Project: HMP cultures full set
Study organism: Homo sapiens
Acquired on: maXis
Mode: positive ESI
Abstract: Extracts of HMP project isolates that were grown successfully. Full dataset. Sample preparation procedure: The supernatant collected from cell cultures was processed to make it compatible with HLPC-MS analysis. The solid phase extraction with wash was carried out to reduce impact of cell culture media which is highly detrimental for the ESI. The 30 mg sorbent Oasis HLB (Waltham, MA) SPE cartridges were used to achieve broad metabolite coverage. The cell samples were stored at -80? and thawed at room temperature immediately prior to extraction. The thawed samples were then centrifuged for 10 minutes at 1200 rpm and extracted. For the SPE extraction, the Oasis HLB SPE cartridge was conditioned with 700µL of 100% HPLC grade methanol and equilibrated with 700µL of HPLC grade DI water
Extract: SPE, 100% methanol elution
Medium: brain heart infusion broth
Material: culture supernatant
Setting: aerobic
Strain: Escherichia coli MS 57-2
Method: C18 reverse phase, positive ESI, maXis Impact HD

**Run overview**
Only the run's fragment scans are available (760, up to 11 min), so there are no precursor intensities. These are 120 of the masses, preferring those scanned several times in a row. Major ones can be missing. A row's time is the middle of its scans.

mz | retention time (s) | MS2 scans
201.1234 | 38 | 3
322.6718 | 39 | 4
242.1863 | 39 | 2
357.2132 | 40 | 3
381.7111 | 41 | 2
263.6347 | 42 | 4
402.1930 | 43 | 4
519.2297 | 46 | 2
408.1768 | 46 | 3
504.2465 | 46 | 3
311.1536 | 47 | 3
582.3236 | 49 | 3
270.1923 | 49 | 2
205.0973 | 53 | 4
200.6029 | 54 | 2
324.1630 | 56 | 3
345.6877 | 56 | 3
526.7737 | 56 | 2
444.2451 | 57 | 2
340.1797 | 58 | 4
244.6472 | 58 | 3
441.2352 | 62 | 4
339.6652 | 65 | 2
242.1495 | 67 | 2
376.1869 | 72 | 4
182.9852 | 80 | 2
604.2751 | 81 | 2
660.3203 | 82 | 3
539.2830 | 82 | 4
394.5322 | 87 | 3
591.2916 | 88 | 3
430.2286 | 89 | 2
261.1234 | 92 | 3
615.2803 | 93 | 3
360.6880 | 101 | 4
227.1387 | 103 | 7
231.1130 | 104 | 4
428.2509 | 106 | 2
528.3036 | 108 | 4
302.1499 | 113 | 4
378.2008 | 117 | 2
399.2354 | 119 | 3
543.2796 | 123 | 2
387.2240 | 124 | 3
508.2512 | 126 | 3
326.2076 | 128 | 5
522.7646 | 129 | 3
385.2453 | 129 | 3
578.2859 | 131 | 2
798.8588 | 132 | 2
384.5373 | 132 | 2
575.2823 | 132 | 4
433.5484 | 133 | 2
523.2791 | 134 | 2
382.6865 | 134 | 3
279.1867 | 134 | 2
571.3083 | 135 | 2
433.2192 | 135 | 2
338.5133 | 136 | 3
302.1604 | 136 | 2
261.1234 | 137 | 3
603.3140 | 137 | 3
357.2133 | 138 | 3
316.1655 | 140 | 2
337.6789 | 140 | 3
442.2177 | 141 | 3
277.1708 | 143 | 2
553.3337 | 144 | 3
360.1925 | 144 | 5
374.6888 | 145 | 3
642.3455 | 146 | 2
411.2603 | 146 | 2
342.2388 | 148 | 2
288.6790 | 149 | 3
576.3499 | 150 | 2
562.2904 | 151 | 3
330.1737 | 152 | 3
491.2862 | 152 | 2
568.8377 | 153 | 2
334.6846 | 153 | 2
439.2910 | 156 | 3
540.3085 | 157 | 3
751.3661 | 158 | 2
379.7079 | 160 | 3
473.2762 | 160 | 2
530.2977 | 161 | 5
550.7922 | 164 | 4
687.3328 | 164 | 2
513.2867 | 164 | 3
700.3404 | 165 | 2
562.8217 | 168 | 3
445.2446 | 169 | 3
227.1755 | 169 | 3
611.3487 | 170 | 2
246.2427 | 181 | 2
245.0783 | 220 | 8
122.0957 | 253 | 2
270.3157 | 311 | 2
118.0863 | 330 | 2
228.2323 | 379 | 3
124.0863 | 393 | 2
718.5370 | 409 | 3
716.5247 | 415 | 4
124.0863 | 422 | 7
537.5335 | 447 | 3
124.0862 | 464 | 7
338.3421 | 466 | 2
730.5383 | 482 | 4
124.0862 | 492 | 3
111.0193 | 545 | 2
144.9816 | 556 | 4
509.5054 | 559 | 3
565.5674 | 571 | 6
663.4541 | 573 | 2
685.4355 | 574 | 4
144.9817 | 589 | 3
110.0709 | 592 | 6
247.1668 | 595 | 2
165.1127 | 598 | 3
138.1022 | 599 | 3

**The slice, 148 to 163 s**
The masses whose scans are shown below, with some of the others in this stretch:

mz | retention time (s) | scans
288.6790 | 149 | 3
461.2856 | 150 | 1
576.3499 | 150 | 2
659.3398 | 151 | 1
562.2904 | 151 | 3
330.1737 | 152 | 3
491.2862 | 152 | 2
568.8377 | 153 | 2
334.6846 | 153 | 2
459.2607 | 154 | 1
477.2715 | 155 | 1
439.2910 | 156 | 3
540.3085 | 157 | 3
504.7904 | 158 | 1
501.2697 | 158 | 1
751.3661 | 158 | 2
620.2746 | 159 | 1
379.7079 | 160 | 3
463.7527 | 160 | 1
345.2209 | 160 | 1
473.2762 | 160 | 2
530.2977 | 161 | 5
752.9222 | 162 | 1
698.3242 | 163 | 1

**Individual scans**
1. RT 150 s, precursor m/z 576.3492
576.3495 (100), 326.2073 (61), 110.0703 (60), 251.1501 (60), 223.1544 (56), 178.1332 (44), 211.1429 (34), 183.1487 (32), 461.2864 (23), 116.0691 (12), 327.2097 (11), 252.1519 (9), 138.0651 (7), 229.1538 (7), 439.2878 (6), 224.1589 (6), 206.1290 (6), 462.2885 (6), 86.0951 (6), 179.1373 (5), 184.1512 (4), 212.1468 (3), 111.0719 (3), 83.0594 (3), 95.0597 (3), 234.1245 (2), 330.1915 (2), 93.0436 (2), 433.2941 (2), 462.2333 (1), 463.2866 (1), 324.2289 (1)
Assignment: Likely formula C28H45N7O6 ([M+H]+, ion C28H46N7O6+). Confidence 0.99. Class: Polypeptides.
Possible structures for C28H45N7O6 [M+H]+ (probability):
- CC(C)CC(NC(=O)C1CCCN1C(=O)C(CC(C)C)NC(=O)C(N)Cc1cnc[nH]1)C(=O)N1CCCC1C(=O)O: 0.13
- CCC(C)C(NC(=O)C1CCCN1C(=O)C(NC(=O)C(N)Cc1cnc[nH]1)C(C)CC)C(=O)N1CCCC1C(=O)O (in silico): 0.04
- CCC(C)C(NC(=O)C(N)Cc1cnc[nH]1)C(=O)N1CCCC1C(=O)NC(CC(C)C)C(=O)N1CCCC1C(=O)O (in silico): 0.03
- none of these: 0.80
Annotated peaks:
- m/z 83.0594 C4H7N2+
- m/z 86.0951 C5H12N+
- m/z 95.0597 C5H7N2+
- m/z 110.0703 C5H8N3+
- m/z 138.0651 C6H8N3O+
- m/z 178.1332 C10H16N3+
- m/z 183.1487 C10H19N2O+
- m/z 206.1290 C11H16N3O+
- m/z 211.1429 C11H19N2O2+
- m/z 229.1538 C11H21N2O3+
- m/z 439.2878 C22H39N4O5+
- m/z 576.3495 C28H46N7O6+ precursor

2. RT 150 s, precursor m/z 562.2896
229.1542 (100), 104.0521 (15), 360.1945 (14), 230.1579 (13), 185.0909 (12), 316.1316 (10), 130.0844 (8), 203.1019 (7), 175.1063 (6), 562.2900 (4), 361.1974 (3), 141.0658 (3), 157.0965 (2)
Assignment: Likely formula C24H43N5O8S ([M+H]+, ion C24H44N5O8S+). Confidence 0.91.
Annotated peaks:
- m/z 104.0521 C4H10NS+
- m/z 175.1063 C7H15N2O3+
- m/z 185.0909 C8H13N2O3+
- m/z 203.1019 C8H15N2O4+
- m/z 229.1542 C11H21N2O3+
- m/z 316.1316 C13H22N3O4S+
- m/z 360.1945 C16H30N3O4S+
- m/z 562.2900 C24H44N5O8S+ precursor

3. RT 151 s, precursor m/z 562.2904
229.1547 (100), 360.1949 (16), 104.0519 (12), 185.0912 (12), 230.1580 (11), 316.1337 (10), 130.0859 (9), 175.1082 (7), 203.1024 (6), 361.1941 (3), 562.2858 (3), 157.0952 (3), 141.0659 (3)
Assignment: Likely formula C24H43N5O8S ([M+H]+, ion C24H44N5O8S+). Confidence 0.91.
Annotated peaks:
- m/z 104.0519 C4H10NS+
- m/z 130.0859 C6H12NO2+
- m/z 175.1082 C7H15N2O3+
- m/z 185.0912 C8H13N2O3+
- m/z 203.1024 C8H15N2O4+
- m/z 229.1547 C11H21N2O3+
- m/z 360.1949 C16H30N3O4S+
- m/z 562.2858 C24H44N5O8S+ precursor

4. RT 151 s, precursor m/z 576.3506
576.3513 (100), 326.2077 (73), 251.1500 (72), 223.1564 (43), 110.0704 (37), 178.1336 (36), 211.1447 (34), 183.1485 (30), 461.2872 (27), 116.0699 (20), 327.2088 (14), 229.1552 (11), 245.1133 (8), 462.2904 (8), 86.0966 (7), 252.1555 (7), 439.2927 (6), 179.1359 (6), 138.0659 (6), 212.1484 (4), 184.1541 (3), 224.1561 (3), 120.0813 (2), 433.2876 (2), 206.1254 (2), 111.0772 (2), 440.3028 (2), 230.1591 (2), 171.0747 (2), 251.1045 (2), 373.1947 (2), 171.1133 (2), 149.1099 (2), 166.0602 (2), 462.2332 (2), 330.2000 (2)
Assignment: Likely formula C28H45N7O6 ([M+H]+, ion C28H46N7O6+). Confidence 0.98.
Possible structures for C28H45N7O6 [M+H]+ (probability):
- CC(C)CC(NC(=O)C1CCCN1C(=O)C(CC(C)C)NC(=O)C(N)Cc1cnc[nH]1)C(=O)N1CCCC1C(=O)O: 0.13
- CCC(C)C(NC(=O)C1CCCN1C(=O)C(NC(=O)C(N)Cc1cnc[nH]1)C(C)CC)C(=O)N1CCCC1C(=O)O (in silico): 0.04
- CCC(C)C(NC(=O)C(N)Cc1cnc[nH]1)C(=O)N1CCCC1C(=O)NC(CC(C)C)C(=O)N1CCCC1C(=O)O (in silico): 0.03
- none of these: 0.80
Annotated peaks:
- m/z 86.0966 C5H12N+
- m/z 110.0704 C5H8N3+
- m/z 116.0699 C5H10NO2+
- m/z 138.0659 C6H8N3O+
- m/z 178.1336 C10H16N3+
- m/z 183.1485 C10H19N2O+
- m/z 211.1447 C11H19N2O2+
- m/z 229.1552 C11H21N2O3+
- m/z 576.3513 C28H46N7O6+ precursor

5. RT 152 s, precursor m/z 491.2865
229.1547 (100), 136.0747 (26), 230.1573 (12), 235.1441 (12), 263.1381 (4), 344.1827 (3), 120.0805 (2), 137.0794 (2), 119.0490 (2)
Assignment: The ion is C25H39N4O6+. Confidence 0.99. Class: Carboxylic acids and derivatives.
Annotated peaks:
- m/z 136.0747 C8H10NO+
- m/z 229.1547 C11H21N2O3+
- m/z 235.1441 C13H19N2O2+
- m/z 263.1381 C14H19N2O3+

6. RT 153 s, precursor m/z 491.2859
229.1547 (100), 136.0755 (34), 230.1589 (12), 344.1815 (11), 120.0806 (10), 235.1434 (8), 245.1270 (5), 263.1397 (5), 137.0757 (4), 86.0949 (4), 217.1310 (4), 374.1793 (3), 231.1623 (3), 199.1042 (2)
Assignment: Likely formula C25H38N4O6 ([M+H]+, ion C25H39N4O6+). Confidence 0.95. Class: Carboxylic acids and derivatives.
Possible structures for C25H38N4O6 [M+H]+ (probability):
- tyrosyl-l-valyl-l-prolyl-l-leucine, CC(C)CC(NC(=O)C1CCCN1C(=O)C(NC(=O)C(N)Cc1ccc(O)cc1)C(C)C)C(=O)O: 0.46
- CCC(C)C(NC(=O)C1CCCN1C(=O)C(NC(=O)C(N)Cc1ccc(O)cc1)C(C)C)C(=O)O (in silico): 0.09
- none of these: 0.45
Annotated peaks:
- m/z 120.0806 C8H10N+
- m/z 136.0755 C8H10NO+
- m/z 229.1547 C11H21N2O3+
- m/z 235.1434 C13H19N2O2+
- m/z 245.1270 C14H17N2O2+
- m/z 263.1397 C14H19N2O3+
- m/z 344.1815 C15H26N3O6+

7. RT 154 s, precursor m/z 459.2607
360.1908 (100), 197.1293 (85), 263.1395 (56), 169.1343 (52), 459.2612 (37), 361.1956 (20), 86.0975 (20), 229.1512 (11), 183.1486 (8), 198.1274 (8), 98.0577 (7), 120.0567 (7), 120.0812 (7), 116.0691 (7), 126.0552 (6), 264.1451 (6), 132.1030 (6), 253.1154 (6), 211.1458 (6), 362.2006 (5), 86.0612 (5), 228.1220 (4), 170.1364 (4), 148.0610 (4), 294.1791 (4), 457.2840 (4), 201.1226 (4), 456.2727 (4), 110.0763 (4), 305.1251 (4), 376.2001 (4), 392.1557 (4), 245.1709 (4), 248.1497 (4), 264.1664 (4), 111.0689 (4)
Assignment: Likely formula C24H34N4O5 ([M+H]+, ion C24H35N4O5+). Confidence 0.95.
Possible structures for C24H34N4O5 [M+H]+ (probability):
- CC(C)C(N)C(=O)N1CCCC1C(=O)N1CCCC1C(=O)NC(Cc1ccccc1)C(=O)O (in silico): 0.23
- none of these: 0.77
Annotated peaks:
- m/z 120.0812 C8H10N+
- m/z 126.0552 C6H8NO2+
- m/z 148.0610 C5H10NO4+
- m/z 169.1343 C9H17N2O+
- m/z 183.1486 C10H19N2O+
- m/z 197.1293 C10H17N2O2+
- m/z 198.1274 C14H16N+
- m/z 201.1226 C9H17N2O3+
- m/z 211.1458 C16H19+
- m/z 228.1220 C11H18NO4+
- m/z 263.1395 C14H19N2O3+
- m/z 294.1791 C15H24N3O3+
- m/z 360.1908 C19H26N3O4+
- m/z 459.2612 C24H35N4O5+ precursor

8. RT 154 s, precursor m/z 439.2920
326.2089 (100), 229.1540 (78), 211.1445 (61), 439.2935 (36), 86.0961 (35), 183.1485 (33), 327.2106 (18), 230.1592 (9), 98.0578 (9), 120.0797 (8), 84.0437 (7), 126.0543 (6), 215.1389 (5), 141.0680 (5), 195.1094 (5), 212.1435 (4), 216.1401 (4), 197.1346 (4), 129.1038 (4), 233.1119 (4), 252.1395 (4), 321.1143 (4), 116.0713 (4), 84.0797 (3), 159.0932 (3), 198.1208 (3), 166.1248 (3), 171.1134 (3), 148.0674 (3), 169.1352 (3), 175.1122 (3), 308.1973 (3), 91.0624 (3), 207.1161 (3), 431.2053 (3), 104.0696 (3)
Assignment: Likely formula C22H38N4O5 ([M+H]+, ion C22H39N4O5+). Confidence 0.95. Class: Polypeptides.
Possible structures for C22H38N4O5 [M+H]+ (probability):
- CC(C)CC(N)C(=O)N1CCCC1C(=O)N1CCCC1C(=O)NC(CC(C)C)C(=O)O: 0.09
- CCC(C)C(N)C(=O)N1CCCC1C(=O)N1CCCC1C(=O)NC(CC(C)C)C(=O)O (in silico): 0.07
- CCC(C)C(NC(=O)C1CCCN1C(=O)C1CCCN1C(=O)C(N)CC(C)C)C(=O)O (in silico): 0.04
- CCC(C)C(N)C(=O)N1CCCC1C(=O)N1CCCC1C(=O)NC(C(=O)O)C(C)CC (in silico): 0.04
- none of these: 0.76
Annotated peaks:
- m/z 84.0437 C4H6NO+
- m/z 86.0961 C5H12N+
- m/z 120.0797 C8H10N+
- m/z 126.0543 C6H8NO2+
- m/z 183.1485 C10H19N2O+
- m/z 211.1445 C11H19N2O2+
- m/z 212.1435 C15H18N+
- m/z 215.1389 C10H19N2O3+
- m/z 229.1540 C11H21N2O3+
- m/z 439.2935 C22H39N4O5+ precursor

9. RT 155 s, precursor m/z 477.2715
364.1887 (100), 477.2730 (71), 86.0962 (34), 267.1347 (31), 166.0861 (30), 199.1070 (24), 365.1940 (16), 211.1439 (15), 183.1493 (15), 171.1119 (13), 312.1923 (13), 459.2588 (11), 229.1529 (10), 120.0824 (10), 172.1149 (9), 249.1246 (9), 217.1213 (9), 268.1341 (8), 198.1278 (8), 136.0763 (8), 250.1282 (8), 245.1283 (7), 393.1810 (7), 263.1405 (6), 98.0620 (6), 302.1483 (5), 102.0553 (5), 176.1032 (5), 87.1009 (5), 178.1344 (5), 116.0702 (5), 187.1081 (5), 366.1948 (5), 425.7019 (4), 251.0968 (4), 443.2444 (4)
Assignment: Likely formula C24H36N4O6 ([M+H]+, ion C24H37N4O6+). Confidence 0.78.
Possible structures for C24H36N4O6 [M+H]+ (probability):
- CCC(C)C(N)C(=O)N1CCCC1C(=O)NC(C(=O)NC(Cc1ccccc1)C(=O)O)C(C)O (in silico): 0.08
- CC(C)CC(N)C(=O)N1CCCC1C(=O)NC(C(=O)NC(Cc1ccccc1)C(=O)O)C(C)O (in silico): 0.05
- none of these: 0.87
Annotated peaks:
- m/z 86.0962 C5H12N+
- m/z 102.0553 C4H8NO2+
- m/z 116.0702 C5H10NO2+
- m/z 136.0763 C8H10NO+
- m/z 166.0861 C9H12NO2+
- m/z 171.1119 C8H15N2O2+
- m/z 176.1032 C6H14N3O3+
- m/z 183.1493 C10H19N2O+
- m/z 187.1081 C8H15N2O3+
- m/z 198.1278 C14H16N+
- m/z 199.1070 C9H15N2O3+
- m/z 211.1439 C11H19N2O2+
- m/z 217.1213 C14H17O2+
- m/z 229.1529 C11H21N2O3+
- m/z 245.1283 C14H17N2O2+
- m/z 250.1282 C10H20NO6+
- m/z 267.1347 C13H19N2O4+
- m/z 268.1341 C17H18NO2+
- m/z 302.1483 C16H20N3O3+
- m/z 364.1887 C23H26NO3+
- m/z 459.2588 C24H35N4O5+
- m/z 477.2730 C24H37N4O6+ precursor

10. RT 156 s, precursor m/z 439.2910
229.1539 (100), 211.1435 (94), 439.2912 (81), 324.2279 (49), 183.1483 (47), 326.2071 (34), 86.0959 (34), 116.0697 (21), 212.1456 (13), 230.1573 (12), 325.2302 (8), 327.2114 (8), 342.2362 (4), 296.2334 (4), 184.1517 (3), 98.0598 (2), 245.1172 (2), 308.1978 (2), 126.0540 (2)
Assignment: Likely formula C22H38N4O5 ([M+H]+, ion C22H39N4O5+). Confidence 0.98. Class: Polypeptides.
Possible structures for C22H38N4O5 [M+H]+ (probability):
- CC(C)CC(N)C(=O)N1CCCC1C(=O)NC(CC(C)C)C(=O)N1CCCC1C(=O)O (in silico): 0.07
- CCC(C)C(N)C(=O)N1CCCC1C(=O)NC(CC(C)C)C(=O)N1CCCC1C(=O)O (in silico): 0.04
- CCC(C)C(NC(=O)C1CCCN1C(=O)C(N)CC(C)C)C(=O)N1CCCC1C(=O)O (in silico): 0.03
- none of these: 0.86
Annotated peaks:
- m/z 86.0959 C5H12N+
- m/z 116.0697 C5H10NO2+
- m/z 183.1483 C10H19N2O+
- m/z 211.1435 C11H19N2O2+
- m/z 229.1539 C11H21N2O3+
- m/z 324.2279 C17H30N3O3+
- m/z 326.2071 C16H28N3O4+
- m/z 439.2912 C22H39N4O5+ precursor

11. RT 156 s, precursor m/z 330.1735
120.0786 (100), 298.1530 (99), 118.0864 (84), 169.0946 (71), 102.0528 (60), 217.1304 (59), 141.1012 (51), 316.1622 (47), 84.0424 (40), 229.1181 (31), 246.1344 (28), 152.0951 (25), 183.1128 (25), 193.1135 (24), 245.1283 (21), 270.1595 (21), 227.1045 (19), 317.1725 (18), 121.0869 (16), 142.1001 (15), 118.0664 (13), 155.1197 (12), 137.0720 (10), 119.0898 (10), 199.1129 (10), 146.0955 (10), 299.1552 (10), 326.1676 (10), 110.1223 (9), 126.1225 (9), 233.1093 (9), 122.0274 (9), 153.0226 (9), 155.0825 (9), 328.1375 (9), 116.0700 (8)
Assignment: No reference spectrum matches. No formula scored well. Low-mass fragments fit 118.0864 C5H12NO2+, 116.0700 C5H10NO2+.

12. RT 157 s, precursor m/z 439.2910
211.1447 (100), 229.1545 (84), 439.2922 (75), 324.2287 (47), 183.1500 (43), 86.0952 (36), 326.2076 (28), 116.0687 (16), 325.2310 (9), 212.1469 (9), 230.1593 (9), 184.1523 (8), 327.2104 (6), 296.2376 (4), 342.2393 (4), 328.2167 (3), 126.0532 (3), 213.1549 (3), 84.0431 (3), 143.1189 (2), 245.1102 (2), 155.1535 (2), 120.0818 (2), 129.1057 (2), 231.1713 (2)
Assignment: Likely formula C22H38N4O5 ([M+H]+, ion C22H39N4O5+). Confidence 0.97. Class: Polypeptides.
Possible structures for C22H38N4O5 [M+H]+ (probability):
- CC(C)CC(N)C(=O)N1CCCC1C(=O)NC(CC(C)C)C(=O)N1CCCC1C(=O)O (in silico): 0.07
- CCC(C)C(N)C(=O)N1CCCC1C(=O)NC(CC(C)C)C(=O)N1CCCC1C(=O)O (in silico): 0.04
- CCC(C)C(NC(=O)C1CCCN1C(=O)C(N)CC(C)C)C(=O)N1CCCC1C(=O)O (in silico): 0.03
- none of these: 0.86
Annotated peaks:
- m/z 86.0952 C5H12N+
- m/z 183.1500 C10H19N2O+
- m/z 211.1447 C11H19N2O2+
- m/z 229.1545 C11H21N2O3+
- m/z 296.2376 C21H30N+
- m/z 326.2076 C16H28N3O4+
- m/z 342.2393 C17H32N3O4+
- m/z 439.2922 C22H39N4O5+ precursor

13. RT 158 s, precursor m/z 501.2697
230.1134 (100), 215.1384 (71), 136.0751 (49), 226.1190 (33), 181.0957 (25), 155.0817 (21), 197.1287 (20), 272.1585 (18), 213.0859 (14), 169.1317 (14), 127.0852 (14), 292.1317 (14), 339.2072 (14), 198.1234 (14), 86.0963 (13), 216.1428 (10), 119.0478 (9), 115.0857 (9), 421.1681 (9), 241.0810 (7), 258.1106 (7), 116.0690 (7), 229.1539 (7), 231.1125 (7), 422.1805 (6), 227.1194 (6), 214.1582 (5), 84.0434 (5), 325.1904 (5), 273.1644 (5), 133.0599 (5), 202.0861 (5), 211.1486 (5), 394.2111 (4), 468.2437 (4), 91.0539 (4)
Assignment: Ion formula probably C26H37N4O6+. The call may need more than this one scan. Confidence 0.77.
Possible structures for C26H36N4O6 [M+H]+ (probability):
- CCC(C)C(NC(=O)C1CCCN1C(=O)C(Cc1ccccc1)NC(=O)C1CCCN1C=O)C(=O)O (in silico): 0.10
- CC(C)CC(NC(=O)C1CCCN1C(=O)C(Cc1ccccc1)NC(=O)C1CCCN1C=O)C(=O)O (in silico): 0.05
- none of these: 0.85
Annotated peaks:
- m/z 84.0434 C4H6NO+
- m/z 86.0963 C5H12N+
- m/z 91.0539 C7H7+
- m/z 115.0857 C5H11N2O+
- m/z 127.0852 C6H11N2O+
- m/z 133.0599 C4H9N2O3+
- m/z 136.0751 C8H10NO+
- m/z 155.0817 C7H11N2O2+
- m/z 169.1317 C9H17N2O+
- m/z 181.0957 C9H13N2O2+
- m/z 197.1287 C10H17N2O2+
- m/z 198.1234 C9H16N3O2+
- m/z 202.0861 C12H12NO2+
- m/z 211.1486 C16H19+
- m/z 213.0859 C9H13N2O4+
- m/z 214.1582 C15H20N+
- m/z 215.1384 C10H19N2O3+
- m/z 226.1190 C10H16N3O3+
- m/z 229.1539 C11H21N2O3+
- m/z 230.1134 C9H16N3O4+
- m/z 231.1125 C13H15N2O2+
- m/z 241.0810 C10H13N2O5+
- m/z 258.1106 C15H16NO3+
- m/z 272.1585 C12H22N3O4+
- m/z 292.1317 C19H18NO2+
- m/z 325.1904 C20H25N2O2+
- m/z 339.2072 C21H27N2O2+
- m/z 394.2111 C23H28N3O3+

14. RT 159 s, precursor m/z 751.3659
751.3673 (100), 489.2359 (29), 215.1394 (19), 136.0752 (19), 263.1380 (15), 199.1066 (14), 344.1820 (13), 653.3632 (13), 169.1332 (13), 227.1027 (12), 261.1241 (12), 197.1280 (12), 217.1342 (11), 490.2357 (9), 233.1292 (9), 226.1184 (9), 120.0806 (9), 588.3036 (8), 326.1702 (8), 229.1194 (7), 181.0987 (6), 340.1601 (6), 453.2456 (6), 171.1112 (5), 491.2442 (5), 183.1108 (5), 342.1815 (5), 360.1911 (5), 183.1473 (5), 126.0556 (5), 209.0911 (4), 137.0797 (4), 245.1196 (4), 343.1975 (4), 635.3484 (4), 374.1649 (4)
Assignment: [M+H]+ of C38H50N6O10; a weak lead is CC(C)C(NC(=O)C1CCCN1C(=O)C(N)Cc1ccc(O)cc1)C(=O)NC(CCC(=O)O)C(=O)N1CCCC1C(=O)NC(Cc1ccccc1)C(=O)O or something close to it. Confidence 0.52. Class: Carboxylic acids and derivatives.
Possible structures for C38H50N6O10 [M+H]+ (probability):
- CC(C)C(NC(=O)C1CCCN1C(=O)C(N)Cc1ccc(O)cc1)C(=O)NC(CCC(=O)O)C(=O)N1CCCC1C(=O)NC(Cc1ccccc1)C(=O)O: 0.33
- CC(C)C(NC(=O)C(N)Cc1ccc(O)cc1)C(=O)N1CCCC1C(=O)NC(CCC(=O)O)C(=O)N1CCCC1C(=O)NC(Cc1ccccc1)C(=O)O: 0.16
- none of these: 0.51
Annotated peaks:
- m/z 120.0806 C8H10N+
- m/z 126.0556 C6H8NO2+
- m/z 136.0752 C8H10NO+
- m/z 169.1332 C9H17N2O+
- m/z 183.1108 C7H13N5O+•
- m/z 197.1280 C10H17N2O2+
- m/z 199.1066 C9H15N2O3+
- m/z 209.0911 C10H13N2O3+
- m/z 215.1394 C10H19N2O3+
- m/z 217.1342 C13H17N2O+
- m/z 226.1184 C10H16N3O3+
- m/z 229.1194 C11H13N6+
- m/z 233.1292 C13H17N2O2+
- m/z 261.1241 C14H17N2O3+
- m/z 263.1380 C14H19N2O3+
- m/z 326.1702 C15H24N3O5+
- m/z 342.1815 C19H24N3O3+
- m/z 360.1911 C19H26N3O4+
- m/z 653.3632 C34H49N6O7+
- m/z 751.3673 C38H51N6O10+ precursor

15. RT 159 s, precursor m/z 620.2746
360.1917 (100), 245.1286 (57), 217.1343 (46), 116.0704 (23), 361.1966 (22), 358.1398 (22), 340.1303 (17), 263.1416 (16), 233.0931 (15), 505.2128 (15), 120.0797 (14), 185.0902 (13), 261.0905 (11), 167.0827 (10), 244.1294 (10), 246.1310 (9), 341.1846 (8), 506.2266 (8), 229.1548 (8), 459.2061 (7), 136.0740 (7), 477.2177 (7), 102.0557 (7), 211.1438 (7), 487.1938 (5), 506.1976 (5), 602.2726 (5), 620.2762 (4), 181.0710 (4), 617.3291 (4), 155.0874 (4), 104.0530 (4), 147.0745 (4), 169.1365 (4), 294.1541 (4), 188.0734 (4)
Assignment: Likely formula C29H41N5O8S ([M+H]+, ion C29H42N5O8S+). Confidence 0.96. Class: Polypeptides.
Possible structures for C29H41N5O8S [M+H]+ (probability):
- CSCCC(NC(=O)C(N)CCC(=O)O)C(=O)N1CCCC1C(=O)NC(Cc1ccccc1)C(=O)N1CCCC1C(=O)O (in silico): 0.23
- none of these: 0.77
Annotated peaks:
- m/z 102.0557 C4H8NO2+
- m/z 116.0704 C5H10NO2+
- m/z 120.0797 C8H10N+
- m/z 155.0874 C9H15S+
- m/z 211.1438 C11H19N2O2+
- m/z 217.1343 C13H17N2O+
- m/z 229.1548 C11H21N2O3+
- m/z 244.1294 C10H18N3O4+
- m/z 245.1286 C14H17N2O2+
- m/z 620.2762 C29H42N5O8S+ precursor

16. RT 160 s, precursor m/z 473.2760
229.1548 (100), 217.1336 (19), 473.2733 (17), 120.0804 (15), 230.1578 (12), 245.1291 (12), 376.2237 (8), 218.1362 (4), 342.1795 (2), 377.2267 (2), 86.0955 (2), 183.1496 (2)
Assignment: Likely formula C25H36N4O5 ([M+H]+, ion C25H37N4O5+). Confidence 1.00. Class: Polypeptides.
Possible structures for C25H36N4O5 [M+H]+ (probability):
- CCC(C)C(NC(=O)C1CCCN1C(=O)C(Cc1ccccc1)NC(=O)C1CCCN1)C(=O)O (in silico): 0.19
- CC(C)CC(NC(=O)C1CCCN1C(=O)C(Cc1ccccc1)NC(=O)C1CCCN1)C(=O)O (in silico): 0.03
- none of these: 0.78
Annotated peaks:
- m/z 120.0804 C8H10N+
- m/z 217.1336 C13H17N2O+
- m/z 229.1548 C11H21N2O3+
- m/z 245.1291 C14H17N2O2+
- m/z 376.2237 C20H30N3O4+
- m/z 473.2733 C25H37N4O5+ precursor

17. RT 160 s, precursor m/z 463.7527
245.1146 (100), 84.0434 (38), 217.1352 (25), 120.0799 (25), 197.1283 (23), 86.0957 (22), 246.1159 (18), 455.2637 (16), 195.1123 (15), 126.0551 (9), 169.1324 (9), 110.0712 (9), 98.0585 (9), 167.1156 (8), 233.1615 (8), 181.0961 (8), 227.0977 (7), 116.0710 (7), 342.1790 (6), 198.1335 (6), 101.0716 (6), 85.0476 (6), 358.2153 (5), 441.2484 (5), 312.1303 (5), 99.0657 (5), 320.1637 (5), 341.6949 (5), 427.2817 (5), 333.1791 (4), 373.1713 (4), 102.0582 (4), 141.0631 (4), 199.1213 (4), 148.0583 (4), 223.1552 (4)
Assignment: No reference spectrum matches. No formula scored well. Low-mass fragments fit 116.0710 C5H10NO2+, 101.0716 C4H9N2O+, 86.0957 C5H12N+. Possible markers: 86.0957 (leucine or isoleucine immonium).

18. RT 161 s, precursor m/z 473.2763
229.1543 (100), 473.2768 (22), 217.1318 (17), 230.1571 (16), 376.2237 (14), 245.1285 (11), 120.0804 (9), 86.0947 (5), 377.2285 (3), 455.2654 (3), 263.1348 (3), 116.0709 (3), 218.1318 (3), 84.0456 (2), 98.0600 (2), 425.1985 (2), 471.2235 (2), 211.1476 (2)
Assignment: Likely formula C25H36N4O5 ([M+H]+, ion C25H37N4O5+). Confidence 0.97. Class: Polypeptides.
Possible structures for C25H36N4O5 [M+H]+ (probability):
- CCC(C)C(NC(=O)C1CCCN1C(=O)C(Cc1ccccc1)NC(=O)C1CCCN1)C(=O)O (in silico): 0.19
- CC(C)CC(NC(=O)C1CCCN1C(=O)C(Cc1ccccc1)NC(=O)C1CCCN1)C(=O)O (in silico): 0.03
- none of these: 0.78
Annotated peaks:
- m/z 120.0804 C8H10N+
- m/z 217.1318 C13H17N2O+
- m/z 229.1543 C11H21N2O3+
- m/z 245.1285 C14H17N2O2+
- m/z 376.2237 C20H30N3O4+
- m/z 473.2768 C25H37N4O5+ precursor

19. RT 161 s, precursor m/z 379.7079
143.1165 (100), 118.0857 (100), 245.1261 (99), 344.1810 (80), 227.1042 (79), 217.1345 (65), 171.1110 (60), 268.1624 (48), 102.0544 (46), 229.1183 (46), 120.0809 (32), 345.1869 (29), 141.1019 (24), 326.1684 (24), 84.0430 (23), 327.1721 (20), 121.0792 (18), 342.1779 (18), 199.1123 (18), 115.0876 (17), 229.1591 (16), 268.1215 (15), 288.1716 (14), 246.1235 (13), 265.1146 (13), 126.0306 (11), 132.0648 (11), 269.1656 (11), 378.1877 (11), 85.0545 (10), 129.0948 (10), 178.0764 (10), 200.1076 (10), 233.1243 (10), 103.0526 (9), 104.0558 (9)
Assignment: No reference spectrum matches. No formula scored well. Low-mass fragments fit 132.0648 C5H10NO3+, 120.0809 C8H10N+, 118.0857 C5H12NO2+, 102.0544 C4H8NO2+. Possible markers: 120.0809 (phenylalanine immonium).

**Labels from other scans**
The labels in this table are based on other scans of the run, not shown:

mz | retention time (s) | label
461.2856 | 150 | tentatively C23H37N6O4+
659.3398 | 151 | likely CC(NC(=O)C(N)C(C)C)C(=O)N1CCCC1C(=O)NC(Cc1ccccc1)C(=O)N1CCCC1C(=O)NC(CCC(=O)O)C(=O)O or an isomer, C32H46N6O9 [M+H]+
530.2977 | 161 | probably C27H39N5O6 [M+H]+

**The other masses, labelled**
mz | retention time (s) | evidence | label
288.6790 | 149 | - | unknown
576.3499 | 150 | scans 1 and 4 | probably C28H45N7O6 [M+H]+
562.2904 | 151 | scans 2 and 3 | probably C24H43N5O8S [M+H]+
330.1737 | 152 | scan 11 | unknown
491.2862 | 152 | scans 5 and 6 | probably C25H38N4O6 [M+H]+
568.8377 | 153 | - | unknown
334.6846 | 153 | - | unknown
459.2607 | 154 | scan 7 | probably C24H34N4O5 [M+H]+
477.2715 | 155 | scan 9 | probably C24H36N4O6 [M+H]+
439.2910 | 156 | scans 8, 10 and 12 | probably C22H38N4O5 [M+H]+
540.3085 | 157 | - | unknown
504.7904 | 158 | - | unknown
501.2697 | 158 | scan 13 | tentatively C26H37N4O6+
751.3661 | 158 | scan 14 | tentatively CC(C)C(NC(=O)C1CCCN1C(=O)C(N)Cc1ccc(O)cc1)C(=O)NC(CCC(=O)O)C(=O)N1CCCC1C(=O)NC(Cc1ccccc1)C(=O)O or an isomer, C38H50N6O10 [M+H]+
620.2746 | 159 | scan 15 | probably C29H41N5O8S [M+H]+
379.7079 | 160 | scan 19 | unknown
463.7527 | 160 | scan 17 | unknown
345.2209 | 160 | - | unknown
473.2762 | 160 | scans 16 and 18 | probably C25H36N4O5 [M+H]+
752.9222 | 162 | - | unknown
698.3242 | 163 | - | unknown